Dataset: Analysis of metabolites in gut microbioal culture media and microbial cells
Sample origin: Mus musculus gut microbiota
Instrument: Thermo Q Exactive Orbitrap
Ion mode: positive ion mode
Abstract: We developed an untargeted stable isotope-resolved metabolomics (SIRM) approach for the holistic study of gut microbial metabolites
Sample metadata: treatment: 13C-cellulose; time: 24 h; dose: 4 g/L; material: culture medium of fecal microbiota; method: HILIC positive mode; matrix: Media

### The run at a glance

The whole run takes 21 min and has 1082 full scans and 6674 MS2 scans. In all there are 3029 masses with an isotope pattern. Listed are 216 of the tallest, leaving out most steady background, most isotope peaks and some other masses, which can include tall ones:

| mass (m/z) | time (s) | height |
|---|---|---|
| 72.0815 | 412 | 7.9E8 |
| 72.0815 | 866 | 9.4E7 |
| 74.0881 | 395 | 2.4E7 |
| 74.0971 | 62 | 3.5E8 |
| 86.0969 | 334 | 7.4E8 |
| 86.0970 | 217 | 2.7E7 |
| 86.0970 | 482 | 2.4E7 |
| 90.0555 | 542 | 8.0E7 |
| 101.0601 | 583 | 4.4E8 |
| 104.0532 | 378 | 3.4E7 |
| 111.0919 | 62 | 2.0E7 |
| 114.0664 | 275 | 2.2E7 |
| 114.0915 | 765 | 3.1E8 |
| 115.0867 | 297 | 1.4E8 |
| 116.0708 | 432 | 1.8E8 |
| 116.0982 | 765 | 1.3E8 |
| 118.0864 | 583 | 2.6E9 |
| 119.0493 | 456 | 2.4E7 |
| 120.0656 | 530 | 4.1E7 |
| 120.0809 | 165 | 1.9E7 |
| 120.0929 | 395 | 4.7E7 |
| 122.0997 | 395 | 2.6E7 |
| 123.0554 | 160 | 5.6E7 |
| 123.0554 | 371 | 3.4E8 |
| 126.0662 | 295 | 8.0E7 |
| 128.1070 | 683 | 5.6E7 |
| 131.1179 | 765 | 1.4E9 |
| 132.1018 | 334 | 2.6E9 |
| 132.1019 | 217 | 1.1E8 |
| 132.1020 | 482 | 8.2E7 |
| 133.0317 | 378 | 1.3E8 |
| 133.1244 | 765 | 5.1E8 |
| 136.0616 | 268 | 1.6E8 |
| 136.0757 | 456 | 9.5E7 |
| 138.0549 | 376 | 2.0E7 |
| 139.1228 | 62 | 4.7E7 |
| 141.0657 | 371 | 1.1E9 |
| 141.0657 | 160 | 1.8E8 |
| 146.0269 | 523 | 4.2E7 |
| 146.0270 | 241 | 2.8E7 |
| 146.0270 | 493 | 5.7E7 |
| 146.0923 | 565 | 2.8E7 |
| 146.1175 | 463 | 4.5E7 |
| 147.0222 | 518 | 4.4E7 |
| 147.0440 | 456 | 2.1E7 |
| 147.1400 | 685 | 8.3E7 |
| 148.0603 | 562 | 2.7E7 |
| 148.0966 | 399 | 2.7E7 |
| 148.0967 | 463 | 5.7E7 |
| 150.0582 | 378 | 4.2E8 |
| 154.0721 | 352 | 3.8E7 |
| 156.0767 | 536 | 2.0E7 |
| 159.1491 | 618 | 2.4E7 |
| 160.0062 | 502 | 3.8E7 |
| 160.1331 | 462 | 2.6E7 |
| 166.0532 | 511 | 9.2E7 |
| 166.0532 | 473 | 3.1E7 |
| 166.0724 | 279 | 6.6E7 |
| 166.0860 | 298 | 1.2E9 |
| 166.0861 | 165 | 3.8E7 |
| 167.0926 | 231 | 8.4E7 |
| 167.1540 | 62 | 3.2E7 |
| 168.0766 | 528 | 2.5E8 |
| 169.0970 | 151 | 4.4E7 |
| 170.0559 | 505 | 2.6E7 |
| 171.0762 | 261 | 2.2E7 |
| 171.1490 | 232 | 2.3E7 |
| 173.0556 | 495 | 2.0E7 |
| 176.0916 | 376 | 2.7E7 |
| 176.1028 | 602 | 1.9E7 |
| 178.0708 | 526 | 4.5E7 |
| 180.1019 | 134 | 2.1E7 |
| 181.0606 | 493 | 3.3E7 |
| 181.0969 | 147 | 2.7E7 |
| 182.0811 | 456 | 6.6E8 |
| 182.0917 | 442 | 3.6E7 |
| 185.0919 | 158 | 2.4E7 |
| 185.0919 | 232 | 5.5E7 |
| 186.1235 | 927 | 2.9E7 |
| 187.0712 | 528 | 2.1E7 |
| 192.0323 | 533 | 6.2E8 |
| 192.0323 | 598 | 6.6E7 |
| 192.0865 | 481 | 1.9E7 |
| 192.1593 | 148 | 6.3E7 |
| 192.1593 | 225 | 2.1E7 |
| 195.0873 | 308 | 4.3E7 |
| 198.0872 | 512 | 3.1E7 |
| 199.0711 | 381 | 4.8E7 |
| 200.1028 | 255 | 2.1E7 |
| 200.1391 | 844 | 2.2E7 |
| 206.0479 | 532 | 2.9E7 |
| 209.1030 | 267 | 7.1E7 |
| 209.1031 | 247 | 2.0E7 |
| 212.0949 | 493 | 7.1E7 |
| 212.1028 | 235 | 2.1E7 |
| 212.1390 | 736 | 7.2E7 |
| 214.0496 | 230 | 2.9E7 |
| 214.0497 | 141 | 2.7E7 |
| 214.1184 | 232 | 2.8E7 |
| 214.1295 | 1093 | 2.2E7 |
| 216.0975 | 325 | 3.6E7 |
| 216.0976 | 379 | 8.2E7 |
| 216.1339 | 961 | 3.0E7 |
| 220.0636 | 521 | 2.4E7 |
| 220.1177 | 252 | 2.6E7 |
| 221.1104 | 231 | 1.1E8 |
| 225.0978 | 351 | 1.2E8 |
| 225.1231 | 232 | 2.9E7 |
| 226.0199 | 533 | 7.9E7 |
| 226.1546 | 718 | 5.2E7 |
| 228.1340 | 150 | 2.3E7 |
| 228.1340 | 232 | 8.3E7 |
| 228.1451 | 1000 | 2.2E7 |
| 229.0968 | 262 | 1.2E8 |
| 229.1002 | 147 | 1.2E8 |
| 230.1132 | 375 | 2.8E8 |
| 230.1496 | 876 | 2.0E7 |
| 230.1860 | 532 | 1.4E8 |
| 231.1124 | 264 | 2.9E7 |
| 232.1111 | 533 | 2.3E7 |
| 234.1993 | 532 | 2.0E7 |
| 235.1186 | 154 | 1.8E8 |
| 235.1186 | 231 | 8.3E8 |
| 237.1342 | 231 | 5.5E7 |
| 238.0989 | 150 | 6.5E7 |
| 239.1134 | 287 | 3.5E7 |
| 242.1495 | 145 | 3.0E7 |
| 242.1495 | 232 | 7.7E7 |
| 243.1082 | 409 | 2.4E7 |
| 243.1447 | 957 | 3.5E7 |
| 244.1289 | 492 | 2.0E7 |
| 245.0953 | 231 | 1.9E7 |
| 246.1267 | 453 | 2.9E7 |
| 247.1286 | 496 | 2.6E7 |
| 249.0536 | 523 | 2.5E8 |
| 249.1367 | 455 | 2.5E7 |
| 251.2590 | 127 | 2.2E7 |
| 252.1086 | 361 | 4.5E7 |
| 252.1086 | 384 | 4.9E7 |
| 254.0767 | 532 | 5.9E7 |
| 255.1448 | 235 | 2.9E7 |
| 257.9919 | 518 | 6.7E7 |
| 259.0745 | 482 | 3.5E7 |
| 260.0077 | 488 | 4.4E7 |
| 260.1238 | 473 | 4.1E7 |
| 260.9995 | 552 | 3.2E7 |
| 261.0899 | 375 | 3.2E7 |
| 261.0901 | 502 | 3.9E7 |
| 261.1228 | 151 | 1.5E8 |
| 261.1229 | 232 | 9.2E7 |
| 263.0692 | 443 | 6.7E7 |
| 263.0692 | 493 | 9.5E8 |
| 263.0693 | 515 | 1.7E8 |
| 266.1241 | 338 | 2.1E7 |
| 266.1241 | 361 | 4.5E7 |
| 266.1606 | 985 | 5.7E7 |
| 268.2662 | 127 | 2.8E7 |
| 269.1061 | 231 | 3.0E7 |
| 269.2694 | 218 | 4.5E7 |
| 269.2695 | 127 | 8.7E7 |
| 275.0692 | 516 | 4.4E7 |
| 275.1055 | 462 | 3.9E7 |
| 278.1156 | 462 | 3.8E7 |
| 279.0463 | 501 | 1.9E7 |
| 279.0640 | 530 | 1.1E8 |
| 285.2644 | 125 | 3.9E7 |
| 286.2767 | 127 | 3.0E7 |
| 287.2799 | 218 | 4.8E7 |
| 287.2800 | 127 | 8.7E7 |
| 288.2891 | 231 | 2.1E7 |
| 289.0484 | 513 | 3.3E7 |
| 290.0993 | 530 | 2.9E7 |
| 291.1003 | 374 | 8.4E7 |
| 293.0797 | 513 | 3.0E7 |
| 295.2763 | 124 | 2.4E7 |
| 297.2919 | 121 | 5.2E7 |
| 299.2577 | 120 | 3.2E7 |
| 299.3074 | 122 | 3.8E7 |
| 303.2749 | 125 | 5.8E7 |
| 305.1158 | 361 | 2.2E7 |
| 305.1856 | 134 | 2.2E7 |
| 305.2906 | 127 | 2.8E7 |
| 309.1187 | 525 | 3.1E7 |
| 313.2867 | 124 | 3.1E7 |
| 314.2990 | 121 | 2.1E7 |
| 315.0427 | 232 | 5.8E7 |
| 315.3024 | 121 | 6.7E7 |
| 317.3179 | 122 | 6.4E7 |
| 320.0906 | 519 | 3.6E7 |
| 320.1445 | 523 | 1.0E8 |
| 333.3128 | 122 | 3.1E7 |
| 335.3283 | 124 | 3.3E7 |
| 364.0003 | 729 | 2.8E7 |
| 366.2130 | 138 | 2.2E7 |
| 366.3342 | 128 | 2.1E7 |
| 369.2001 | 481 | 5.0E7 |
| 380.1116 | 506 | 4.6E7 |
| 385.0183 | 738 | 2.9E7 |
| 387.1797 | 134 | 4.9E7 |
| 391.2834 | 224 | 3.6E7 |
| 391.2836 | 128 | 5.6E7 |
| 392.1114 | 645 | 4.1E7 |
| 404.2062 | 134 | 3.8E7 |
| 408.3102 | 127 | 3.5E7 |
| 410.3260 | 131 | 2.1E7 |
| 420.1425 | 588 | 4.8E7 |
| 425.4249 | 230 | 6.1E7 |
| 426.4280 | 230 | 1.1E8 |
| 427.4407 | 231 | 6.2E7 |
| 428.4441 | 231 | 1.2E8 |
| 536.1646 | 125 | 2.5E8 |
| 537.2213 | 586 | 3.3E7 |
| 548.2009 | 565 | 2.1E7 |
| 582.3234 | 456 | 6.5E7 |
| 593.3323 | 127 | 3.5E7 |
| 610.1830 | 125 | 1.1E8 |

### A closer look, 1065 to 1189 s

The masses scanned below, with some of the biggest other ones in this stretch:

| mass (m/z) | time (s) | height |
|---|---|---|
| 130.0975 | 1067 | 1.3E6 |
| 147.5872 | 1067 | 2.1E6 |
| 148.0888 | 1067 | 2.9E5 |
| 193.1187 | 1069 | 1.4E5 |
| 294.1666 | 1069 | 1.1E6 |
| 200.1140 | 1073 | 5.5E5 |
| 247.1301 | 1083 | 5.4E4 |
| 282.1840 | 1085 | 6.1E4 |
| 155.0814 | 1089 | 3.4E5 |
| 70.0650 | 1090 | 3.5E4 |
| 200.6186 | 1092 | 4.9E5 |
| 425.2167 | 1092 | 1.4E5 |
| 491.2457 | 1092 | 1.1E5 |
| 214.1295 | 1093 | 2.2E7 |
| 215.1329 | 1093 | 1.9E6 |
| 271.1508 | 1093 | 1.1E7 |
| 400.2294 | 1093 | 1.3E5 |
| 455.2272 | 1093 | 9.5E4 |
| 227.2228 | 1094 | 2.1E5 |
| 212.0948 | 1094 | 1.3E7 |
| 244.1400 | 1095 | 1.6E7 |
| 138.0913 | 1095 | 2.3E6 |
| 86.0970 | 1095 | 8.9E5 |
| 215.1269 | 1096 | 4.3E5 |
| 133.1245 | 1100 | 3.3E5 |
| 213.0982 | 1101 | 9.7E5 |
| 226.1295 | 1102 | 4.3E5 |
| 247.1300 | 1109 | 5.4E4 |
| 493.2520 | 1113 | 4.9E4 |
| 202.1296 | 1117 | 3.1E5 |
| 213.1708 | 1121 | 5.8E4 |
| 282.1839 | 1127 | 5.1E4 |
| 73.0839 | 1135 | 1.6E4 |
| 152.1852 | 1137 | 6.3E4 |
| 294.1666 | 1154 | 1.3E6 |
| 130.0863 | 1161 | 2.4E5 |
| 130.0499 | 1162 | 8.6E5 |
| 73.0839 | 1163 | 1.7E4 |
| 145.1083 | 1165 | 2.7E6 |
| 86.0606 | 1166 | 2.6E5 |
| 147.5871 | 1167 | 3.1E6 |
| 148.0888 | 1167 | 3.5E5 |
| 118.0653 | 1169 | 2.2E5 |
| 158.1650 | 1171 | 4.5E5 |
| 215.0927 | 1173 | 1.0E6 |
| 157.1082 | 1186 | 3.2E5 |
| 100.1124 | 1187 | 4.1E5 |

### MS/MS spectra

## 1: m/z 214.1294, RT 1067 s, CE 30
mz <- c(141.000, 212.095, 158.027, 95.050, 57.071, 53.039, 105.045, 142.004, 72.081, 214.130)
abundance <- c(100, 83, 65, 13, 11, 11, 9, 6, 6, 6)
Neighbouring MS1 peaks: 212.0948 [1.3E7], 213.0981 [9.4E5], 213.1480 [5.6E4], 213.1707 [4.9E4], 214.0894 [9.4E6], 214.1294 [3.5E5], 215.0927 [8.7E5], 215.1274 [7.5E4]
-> Ion formula probably C8H16N5O2+. The call may need more than this one scan. Some main peaks are unassigned, so the spectrum may be mixed. The spectrum may be mixed.

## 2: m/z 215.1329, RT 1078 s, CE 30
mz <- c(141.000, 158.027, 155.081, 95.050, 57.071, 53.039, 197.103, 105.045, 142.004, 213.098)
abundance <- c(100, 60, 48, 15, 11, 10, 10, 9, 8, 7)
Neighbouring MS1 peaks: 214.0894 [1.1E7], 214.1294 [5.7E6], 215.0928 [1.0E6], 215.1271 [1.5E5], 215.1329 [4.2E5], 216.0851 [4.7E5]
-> Small ions: 57.071 C4H9+, 53.039 C4H5+. No confident formula. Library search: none. The spectrum may be mixed.

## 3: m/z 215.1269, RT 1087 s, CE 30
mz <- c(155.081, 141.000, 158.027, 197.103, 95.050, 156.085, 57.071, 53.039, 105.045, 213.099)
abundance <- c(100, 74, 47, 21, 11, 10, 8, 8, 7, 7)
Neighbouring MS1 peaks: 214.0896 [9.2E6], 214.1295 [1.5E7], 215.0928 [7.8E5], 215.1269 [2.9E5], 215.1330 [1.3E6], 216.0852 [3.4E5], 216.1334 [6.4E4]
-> Small ions: 105.045 C6H5N2+, 95.050 C6H7O+, 57.071 C4H9+, 53.039 C4H5+. No confident formula. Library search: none. The spectrum may be mixed.

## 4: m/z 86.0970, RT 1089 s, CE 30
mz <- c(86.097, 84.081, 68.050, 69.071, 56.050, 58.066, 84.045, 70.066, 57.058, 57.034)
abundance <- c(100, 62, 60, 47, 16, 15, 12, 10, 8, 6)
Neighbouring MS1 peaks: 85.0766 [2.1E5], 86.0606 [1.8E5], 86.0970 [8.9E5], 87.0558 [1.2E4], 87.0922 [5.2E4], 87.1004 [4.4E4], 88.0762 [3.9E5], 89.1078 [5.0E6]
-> Precursor loses NH3 to 69.071, C2H4 to 58.066. Fragments: 69.071 C5H9+, 56.050 C3H6N+. Likely formula C5H11N ([M+H]+, ion C5H12N+).

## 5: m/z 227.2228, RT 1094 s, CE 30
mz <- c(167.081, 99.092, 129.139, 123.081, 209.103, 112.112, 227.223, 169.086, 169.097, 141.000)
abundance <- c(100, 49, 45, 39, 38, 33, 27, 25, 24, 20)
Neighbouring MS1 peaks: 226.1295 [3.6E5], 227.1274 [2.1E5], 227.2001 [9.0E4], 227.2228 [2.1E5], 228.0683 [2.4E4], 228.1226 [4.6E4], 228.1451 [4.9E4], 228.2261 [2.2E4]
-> Ion formula probably C12H27N4+. The call may need more than this one scan. The spectrum may be mixed.

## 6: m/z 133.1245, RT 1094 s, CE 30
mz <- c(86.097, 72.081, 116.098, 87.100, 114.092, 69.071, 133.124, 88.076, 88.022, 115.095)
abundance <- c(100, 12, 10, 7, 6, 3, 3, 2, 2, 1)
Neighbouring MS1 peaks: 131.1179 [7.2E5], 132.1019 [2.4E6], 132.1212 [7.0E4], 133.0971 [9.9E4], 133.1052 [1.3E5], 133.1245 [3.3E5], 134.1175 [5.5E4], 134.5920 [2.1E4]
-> Precursor loses NH3 to 116.098. Ion formula C6H15N2O+; adduct and structure open. The selected precursor is its M+2 isotope peak.

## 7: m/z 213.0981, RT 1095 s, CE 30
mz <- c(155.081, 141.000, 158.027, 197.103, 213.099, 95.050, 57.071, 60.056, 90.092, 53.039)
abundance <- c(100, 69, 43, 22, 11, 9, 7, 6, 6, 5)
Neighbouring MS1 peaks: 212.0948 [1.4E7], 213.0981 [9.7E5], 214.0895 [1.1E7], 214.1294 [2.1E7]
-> Ion formula probably C7H18NO4S+. The selected precursor is its M+1 isotope peak.

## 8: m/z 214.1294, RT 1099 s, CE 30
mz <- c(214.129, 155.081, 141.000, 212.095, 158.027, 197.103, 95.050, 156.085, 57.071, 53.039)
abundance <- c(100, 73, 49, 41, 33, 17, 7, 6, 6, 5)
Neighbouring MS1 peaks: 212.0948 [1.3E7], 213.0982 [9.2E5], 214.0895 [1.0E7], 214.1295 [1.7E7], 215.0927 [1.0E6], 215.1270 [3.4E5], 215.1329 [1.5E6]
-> Precursor loses NH3 to 197.103. Ion formula probably C8H16N5O2+. The call may need more than this one scan.

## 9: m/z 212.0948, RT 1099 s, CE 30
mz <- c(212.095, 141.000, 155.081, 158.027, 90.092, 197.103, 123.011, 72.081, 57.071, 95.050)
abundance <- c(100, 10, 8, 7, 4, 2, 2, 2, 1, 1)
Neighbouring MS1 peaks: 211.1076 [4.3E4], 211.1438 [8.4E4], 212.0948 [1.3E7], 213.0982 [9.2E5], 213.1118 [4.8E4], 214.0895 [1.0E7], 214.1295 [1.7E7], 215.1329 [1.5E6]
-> Ion formula probably C7H18NO4S+.

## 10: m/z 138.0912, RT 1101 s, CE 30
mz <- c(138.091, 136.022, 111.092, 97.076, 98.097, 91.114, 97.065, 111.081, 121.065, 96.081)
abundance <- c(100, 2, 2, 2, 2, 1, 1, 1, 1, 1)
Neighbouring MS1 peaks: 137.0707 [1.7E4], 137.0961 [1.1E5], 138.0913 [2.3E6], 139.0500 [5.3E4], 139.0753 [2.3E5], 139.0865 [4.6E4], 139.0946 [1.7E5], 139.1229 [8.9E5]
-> Precursor loses NH3 to 121.065, HCN to 111.081, C2H2O to 96.081. Ion formula C8H12NO+; adduct and structure open.

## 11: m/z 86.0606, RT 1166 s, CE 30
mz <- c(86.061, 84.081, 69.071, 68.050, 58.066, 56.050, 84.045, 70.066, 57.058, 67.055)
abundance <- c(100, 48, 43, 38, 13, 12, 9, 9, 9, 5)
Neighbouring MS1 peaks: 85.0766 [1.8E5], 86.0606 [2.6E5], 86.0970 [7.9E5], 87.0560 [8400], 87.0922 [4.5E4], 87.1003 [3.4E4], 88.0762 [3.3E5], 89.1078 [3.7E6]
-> Precursor loses H2O to 68.050. Ion formula probably C4H8NO+. The call may need more than this one scan. The spectrum may be mixed.

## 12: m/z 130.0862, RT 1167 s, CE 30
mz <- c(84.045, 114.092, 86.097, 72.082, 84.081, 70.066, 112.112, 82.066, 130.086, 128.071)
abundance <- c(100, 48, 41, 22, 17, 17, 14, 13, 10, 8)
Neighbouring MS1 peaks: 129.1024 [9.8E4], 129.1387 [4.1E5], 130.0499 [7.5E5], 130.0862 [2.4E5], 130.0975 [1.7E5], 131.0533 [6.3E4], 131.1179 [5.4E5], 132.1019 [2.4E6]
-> Precursor loses CO2 to 86.097, C2H6O to 84.045. Likely formula C6H11NO2 ([M+H]+, ion C6H12NO2+). The spectrum may be mixed.

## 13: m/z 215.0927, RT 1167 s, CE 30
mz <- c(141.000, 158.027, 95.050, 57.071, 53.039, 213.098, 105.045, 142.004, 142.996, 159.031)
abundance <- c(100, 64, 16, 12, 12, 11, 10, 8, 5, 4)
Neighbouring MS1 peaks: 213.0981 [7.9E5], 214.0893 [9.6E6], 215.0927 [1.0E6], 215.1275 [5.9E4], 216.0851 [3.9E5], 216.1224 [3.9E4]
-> Precursor loses C6H10O5 to 53.039. Small ions: 105.045 C6H5N2+, 95.050 C6H7O+, 57.071 C4H9+, 53.039 C4H5+. No confident formula. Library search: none.

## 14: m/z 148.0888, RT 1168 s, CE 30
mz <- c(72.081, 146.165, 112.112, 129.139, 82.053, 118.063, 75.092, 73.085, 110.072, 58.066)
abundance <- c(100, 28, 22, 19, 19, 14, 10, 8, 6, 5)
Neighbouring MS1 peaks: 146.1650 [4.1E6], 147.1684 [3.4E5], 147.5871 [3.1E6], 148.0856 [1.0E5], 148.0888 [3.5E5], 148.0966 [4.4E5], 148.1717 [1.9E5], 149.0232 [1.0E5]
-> Small ions: 112.112 C7H14N+, 72.081 C4H10N+. No confident formula. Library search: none. The spectrum may be mixed.

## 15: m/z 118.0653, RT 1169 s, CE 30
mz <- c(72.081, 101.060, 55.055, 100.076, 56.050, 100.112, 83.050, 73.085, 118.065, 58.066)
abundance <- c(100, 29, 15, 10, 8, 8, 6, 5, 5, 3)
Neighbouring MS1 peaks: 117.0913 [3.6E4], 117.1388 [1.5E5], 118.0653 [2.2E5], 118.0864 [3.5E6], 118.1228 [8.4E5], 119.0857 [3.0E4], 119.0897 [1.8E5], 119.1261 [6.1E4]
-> Ion formula C8H8N+; adduct and structure open. Some main peaks are unassigned, so the spectrum may be mixed. The spectrum may be mixed.

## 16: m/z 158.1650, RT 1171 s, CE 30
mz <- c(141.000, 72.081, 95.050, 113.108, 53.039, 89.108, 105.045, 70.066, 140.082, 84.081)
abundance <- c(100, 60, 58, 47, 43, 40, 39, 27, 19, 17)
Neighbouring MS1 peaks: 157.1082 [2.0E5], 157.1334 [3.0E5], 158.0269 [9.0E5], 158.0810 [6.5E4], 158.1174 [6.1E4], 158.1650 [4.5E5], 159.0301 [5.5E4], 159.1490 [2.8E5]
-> Precursor loses C2H7N to 113.108. Peaks explained: 113.108 C6H13N2+, 89.108 C4H13N2+, 72.081 C4H10N+, 53.039 C4H5+. Ion formula C8H20N3+; adduct and structure open. The spectrum may be mixed.

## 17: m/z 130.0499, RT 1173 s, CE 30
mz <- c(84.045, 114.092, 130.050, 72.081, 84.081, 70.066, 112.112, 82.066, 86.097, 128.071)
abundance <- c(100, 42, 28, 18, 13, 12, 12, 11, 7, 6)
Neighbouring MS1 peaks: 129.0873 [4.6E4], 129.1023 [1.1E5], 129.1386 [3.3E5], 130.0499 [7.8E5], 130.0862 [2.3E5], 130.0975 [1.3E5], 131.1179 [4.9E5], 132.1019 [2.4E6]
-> Precursor loses CH2O2 to 84.045. Likely formula C5H7NO3 ([M+H]+, ion C5H8NO3+).
Chance of each structure:
Pyroglutamic acid, O=C1CCC(C(=O)O)N1 as [M+H]+, p=0.18
4-hydroxy-2,3-dihydro-1H-pyrrole-2-carboxylic acid, O=C(O)C1CC(O)=CN1 as [M+H]+, p=0.08
3,4-dihydro-2H-1,4-oxazine-3-carboxylic acid, O=C(O)C1COC=CN1 as [M+H]+, p=0.05
glutamic acid, NC(CCC(=O)O)C(=O)O as [M+H-H2O]+, p=0.05
something else, p=0.64

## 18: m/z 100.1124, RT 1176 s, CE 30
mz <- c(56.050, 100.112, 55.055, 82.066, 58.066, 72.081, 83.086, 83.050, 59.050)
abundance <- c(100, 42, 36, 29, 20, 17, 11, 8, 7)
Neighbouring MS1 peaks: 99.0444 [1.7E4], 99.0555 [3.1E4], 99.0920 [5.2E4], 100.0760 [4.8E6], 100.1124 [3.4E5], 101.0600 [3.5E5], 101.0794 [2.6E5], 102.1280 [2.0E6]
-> Precursor loses C2H7N to 55.055. Fragments: 56.050 C3H6N+, 55.055 C4H7+. Likely formula C6H13N ([M+H]+, ion C6H14N+). The spectrum may be mixed.

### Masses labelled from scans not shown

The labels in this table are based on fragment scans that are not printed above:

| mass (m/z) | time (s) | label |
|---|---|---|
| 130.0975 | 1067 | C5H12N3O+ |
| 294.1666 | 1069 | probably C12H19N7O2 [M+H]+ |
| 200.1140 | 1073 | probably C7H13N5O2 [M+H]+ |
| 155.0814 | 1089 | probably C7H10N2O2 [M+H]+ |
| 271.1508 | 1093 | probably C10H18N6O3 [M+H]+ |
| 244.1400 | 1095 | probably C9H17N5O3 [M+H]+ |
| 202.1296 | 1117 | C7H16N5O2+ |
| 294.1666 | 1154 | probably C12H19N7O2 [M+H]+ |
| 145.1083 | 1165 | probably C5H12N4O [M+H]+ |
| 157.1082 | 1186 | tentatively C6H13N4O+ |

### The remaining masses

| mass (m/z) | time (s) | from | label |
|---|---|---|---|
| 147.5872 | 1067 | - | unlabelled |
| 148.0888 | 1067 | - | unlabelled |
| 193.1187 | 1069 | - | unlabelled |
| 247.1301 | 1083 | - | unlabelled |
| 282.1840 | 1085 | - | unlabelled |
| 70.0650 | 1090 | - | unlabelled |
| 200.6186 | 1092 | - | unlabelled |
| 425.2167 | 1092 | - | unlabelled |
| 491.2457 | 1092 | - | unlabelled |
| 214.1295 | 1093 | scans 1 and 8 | tentatively C8H16N5O2+ (the spectrum may be mixed) |
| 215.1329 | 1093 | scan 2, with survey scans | probably an isotope peak of 214.1295 |
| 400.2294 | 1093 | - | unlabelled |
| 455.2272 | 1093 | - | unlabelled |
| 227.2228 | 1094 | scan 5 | tentatively C12H27N4+ (the spectrum may be mixed) |
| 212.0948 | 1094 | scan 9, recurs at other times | tentatively C7H18NO4S+ (perhaps background, or a peak's tail) |
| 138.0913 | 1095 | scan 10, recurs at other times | probably C8H12NO+ (perhaps background, or a peak's tail) |
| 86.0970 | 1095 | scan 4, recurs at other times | probably C5H11N [M+H]+ (perhaps background, or a peak's tail) |
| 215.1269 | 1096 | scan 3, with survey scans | probably an isotope peak of 214.1295 |
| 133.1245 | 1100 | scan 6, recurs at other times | perhaps an isotope peak of C6H15N2O+ (perhaps background, or a peak's tail) |
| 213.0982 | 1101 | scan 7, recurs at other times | perhaps an isotope peak of C7H18NO4S+ (perhaps background, or a peak's tail) |
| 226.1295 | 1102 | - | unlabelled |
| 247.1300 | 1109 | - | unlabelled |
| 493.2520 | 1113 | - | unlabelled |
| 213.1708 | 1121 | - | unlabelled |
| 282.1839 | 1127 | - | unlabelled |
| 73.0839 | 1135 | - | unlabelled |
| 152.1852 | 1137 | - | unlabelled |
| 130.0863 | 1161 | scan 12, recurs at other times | probably C6H11NO2 [M+H]+ (the spectrum may be mixed) (perhaps background, or a peak's tail) |
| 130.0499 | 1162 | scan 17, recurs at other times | probably C5H7NO3 [M+H]+ (perhaps background, or a peak's tail) |
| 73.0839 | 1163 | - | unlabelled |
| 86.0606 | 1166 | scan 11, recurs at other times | tentatively C4H8NO+ (the spectrum may be mixed) (perhaps background, or a peak's tail) |
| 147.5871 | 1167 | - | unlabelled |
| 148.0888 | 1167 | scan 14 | unlabelled |
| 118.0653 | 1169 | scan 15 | probably C8H8N+ (the spectrum may be mixed) |
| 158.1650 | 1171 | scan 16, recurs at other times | C8H20N3+ (the spectrum may be mixed) (perhaps background, or a peak's tail) |
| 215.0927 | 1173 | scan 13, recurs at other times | unlabelled (perhaps background, or a peak's tail) |
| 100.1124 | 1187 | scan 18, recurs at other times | probably C6H13N [M+H]+ (the spectrum may be mixed) (perhaps background, or a peak's tail) |